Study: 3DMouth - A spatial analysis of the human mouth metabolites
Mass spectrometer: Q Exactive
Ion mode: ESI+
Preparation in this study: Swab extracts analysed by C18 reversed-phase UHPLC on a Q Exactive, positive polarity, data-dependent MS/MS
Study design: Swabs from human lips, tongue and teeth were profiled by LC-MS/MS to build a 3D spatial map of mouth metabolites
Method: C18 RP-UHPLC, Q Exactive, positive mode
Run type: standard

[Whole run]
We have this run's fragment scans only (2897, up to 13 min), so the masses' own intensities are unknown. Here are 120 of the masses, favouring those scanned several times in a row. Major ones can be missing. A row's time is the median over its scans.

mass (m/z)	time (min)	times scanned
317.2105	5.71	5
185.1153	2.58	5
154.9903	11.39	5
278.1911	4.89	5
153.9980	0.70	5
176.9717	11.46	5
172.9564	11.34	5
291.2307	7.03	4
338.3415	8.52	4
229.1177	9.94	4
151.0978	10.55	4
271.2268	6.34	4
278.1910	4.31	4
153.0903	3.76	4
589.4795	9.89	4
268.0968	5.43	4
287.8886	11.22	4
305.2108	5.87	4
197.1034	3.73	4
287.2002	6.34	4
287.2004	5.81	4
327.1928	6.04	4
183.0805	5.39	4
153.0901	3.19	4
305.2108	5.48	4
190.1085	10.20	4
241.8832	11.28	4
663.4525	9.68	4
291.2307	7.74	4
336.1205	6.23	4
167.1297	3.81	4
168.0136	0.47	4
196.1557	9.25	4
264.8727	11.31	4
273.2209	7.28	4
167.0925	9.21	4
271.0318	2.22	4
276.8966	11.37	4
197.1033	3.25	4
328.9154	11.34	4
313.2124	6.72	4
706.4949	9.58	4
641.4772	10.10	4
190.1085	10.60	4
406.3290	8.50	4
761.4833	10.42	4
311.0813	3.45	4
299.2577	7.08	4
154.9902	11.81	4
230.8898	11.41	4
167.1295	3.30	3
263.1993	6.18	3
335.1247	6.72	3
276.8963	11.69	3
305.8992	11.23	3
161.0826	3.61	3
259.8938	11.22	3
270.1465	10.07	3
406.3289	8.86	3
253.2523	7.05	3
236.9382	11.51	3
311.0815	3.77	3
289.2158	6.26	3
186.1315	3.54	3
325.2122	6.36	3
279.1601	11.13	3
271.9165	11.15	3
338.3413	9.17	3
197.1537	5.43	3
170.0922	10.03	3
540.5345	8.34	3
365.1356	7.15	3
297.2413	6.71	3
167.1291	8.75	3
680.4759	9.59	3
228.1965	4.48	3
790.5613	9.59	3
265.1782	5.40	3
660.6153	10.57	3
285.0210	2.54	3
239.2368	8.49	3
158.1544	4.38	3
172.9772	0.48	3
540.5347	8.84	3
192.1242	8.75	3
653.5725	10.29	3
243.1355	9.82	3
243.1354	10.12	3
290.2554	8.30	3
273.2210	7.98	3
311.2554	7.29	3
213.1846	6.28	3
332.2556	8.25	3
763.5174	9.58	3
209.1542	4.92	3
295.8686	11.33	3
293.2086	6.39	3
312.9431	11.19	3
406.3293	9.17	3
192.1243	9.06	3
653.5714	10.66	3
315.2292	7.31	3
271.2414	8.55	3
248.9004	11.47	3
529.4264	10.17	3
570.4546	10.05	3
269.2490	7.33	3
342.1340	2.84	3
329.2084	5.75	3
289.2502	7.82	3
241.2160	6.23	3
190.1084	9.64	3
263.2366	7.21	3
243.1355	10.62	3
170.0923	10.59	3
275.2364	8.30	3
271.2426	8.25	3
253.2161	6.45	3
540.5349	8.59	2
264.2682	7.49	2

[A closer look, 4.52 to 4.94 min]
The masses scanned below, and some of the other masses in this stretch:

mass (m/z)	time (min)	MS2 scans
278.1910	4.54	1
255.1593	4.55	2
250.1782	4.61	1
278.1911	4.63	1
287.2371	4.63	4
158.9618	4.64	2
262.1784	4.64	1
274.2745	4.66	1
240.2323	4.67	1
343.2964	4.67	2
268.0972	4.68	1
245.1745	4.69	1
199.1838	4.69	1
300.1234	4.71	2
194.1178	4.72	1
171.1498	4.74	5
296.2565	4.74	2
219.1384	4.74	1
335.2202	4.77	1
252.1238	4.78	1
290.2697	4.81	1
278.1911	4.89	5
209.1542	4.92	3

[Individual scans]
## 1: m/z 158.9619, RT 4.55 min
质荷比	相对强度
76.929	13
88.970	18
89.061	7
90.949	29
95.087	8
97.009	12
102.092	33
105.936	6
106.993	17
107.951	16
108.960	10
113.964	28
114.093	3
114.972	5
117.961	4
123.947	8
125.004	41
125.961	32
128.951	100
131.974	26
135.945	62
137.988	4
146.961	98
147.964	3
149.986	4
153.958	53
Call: Reads as salt cluster ion. (p = 0.80)

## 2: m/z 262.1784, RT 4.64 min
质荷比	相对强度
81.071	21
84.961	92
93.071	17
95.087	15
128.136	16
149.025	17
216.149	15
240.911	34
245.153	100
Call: Mass differences fit NH3 to 245.153. Fragments with one fitting formula: 93.071 C7H9+. No confident formula. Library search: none.

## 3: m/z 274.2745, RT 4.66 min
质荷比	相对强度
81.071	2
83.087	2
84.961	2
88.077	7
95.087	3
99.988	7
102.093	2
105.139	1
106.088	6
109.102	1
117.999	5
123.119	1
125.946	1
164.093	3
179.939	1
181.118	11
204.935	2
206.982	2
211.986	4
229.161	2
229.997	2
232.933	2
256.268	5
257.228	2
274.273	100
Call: Composition C16H36NO2+; not identified further.

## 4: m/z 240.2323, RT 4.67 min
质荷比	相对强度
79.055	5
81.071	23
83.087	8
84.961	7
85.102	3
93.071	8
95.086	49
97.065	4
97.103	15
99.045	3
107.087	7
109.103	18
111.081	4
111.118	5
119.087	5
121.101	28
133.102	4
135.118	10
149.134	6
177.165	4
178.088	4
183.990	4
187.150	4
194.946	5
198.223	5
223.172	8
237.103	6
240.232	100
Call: Composition C15H30NO+; not identified further. This scan alone may not settle the call. (p = 0.98).
Peak formulas, by exact mass:
  79.055 = C6H7+
  81.071 = C6H9+
  83.087 = C6H11+
  85.102 = C6H13+
  93.071 = C7H9+
  95.086 = C7H11+
  97.065 = C6H9O+
  97.103 = C7H13+
  107.087 = C8H11+
  111.081 = C7H11O+
  111.118 = C8H15+
  119.087 = C9H11+
  121.101 = C9H13+
  177.165 = C13H21+
  198.223 = C13H28N+
  240.232 = C15H30NO+ precursor

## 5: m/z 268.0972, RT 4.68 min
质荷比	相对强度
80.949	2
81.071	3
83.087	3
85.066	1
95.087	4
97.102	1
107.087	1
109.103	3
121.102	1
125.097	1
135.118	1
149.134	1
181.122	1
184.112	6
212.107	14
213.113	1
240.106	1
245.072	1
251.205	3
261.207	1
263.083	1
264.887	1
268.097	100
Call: Composition C16H14NO3+; not identified further. This scan alone may not settle the call. (p = 0.92).
Peak formulas, by exact mass:
  184.112 = C13H14N+
  212.107 = C14H14NO+
  268.097 = C16H14NO3+ precursor

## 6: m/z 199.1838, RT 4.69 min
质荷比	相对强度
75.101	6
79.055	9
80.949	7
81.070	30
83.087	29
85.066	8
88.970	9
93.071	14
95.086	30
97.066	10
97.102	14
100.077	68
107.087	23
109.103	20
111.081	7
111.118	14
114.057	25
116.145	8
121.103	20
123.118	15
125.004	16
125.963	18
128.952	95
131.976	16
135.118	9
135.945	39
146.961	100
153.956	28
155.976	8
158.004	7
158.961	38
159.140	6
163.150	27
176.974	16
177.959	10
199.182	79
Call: No confident formula. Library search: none.

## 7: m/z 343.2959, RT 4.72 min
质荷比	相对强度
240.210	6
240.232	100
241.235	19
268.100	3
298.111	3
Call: Composition C19H39N2O3+; not identified further.

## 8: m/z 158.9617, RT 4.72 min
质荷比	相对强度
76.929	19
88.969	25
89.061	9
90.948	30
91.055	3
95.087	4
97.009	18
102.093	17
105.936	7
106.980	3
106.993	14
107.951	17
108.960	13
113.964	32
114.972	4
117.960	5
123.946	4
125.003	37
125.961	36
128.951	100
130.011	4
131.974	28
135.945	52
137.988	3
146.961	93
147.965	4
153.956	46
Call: Reads as salt cluster ion. (p = 0.80)

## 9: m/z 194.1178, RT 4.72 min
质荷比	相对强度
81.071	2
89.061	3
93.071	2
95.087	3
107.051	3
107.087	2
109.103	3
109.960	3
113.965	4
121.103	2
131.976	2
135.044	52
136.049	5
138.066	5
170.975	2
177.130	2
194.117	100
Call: Composition C11H16NO2+; not identified further. This scan alone may not settle the call. (p = 0.92).
Peak formulas, by exact mass:
  81.071 = C6H9+
  93.071 = C7H9+
  135.044 = C8H7O2+
  194.117 = C11H16NO2+ precursor

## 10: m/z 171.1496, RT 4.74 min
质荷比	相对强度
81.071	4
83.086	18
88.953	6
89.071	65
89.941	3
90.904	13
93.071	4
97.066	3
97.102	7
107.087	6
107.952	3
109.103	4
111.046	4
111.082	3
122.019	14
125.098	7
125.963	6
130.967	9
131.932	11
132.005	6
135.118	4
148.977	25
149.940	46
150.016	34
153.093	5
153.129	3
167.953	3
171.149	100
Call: Likely formula C9H18N2O ([M+H]+, ion C9H19N2O+).

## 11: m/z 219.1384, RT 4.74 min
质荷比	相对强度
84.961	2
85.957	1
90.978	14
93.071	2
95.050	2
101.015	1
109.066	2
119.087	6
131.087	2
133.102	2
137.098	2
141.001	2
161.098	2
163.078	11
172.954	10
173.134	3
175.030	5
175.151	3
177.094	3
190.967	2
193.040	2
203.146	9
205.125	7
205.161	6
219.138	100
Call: Tentative composition C14H19O2+. The call may need more than this one scan.

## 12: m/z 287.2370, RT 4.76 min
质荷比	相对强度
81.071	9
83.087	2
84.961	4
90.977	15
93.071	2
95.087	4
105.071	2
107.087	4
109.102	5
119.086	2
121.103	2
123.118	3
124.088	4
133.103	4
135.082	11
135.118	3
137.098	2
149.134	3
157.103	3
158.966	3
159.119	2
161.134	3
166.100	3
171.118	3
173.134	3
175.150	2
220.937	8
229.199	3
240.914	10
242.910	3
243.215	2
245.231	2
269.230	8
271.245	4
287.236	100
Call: Tentative composition C20H31O+. This scan alone may not settle the call.

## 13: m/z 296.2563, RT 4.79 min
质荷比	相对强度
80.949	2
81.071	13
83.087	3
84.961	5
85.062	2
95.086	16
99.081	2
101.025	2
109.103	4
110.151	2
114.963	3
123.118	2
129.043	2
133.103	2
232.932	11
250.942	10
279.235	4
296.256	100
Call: Tentative composition C16H35NNaO2+. This ion alone may not settle the call.

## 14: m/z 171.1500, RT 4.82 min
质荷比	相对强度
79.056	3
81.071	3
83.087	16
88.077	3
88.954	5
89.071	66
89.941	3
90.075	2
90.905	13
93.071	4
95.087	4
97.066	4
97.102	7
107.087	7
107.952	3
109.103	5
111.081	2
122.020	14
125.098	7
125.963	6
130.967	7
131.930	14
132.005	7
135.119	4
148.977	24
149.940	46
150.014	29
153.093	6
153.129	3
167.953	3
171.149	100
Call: Likely formula C9H18N2O ([M+H]+, ion C9H19N2O+).

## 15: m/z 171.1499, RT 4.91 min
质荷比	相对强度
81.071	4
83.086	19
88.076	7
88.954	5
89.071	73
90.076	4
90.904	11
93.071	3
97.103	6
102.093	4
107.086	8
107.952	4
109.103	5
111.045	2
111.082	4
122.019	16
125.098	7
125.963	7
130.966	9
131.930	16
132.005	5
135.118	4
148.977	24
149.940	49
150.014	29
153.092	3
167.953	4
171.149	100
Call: Likely formula C9H18N2O ([M+H]+, ion C9H19N2O+).

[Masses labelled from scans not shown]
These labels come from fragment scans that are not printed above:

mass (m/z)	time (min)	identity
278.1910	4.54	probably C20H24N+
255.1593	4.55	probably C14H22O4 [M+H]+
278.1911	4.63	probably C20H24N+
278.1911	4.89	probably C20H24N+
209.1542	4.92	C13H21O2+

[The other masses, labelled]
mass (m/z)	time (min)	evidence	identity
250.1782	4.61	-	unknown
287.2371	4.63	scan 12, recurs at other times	tentatively C20H31O+ (perhaps background, or a peak's tail)
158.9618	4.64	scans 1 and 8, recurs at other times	probably a salt cluster ion (perhaps background, or a peak's tail)
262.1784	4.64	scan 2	unknown
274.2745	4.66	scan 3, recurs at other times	probably C16H36NO2+ (perhaps background, or a peak's tail)
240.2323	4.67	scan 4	probably C15H30NO+
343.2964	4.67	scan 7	probably C19H39N2O3+
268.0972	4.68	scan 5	probably C16H14NO3+
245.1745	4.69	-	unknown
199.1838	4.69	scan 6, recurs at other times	unknown (perhaps background, or a peak's tail)
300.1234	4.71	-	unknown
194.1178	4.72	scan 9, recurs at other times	probably C11H16NO2+ (perhaps background, or a peak's tail)
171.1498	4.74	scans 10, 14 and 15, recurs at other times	probably C9H18N2O [M+H]+ (perhaps background, or a peak's tail)
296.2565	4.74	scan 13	tentatively C16H35NNaO2+
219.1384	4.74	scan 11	tentatively C14H19O2+
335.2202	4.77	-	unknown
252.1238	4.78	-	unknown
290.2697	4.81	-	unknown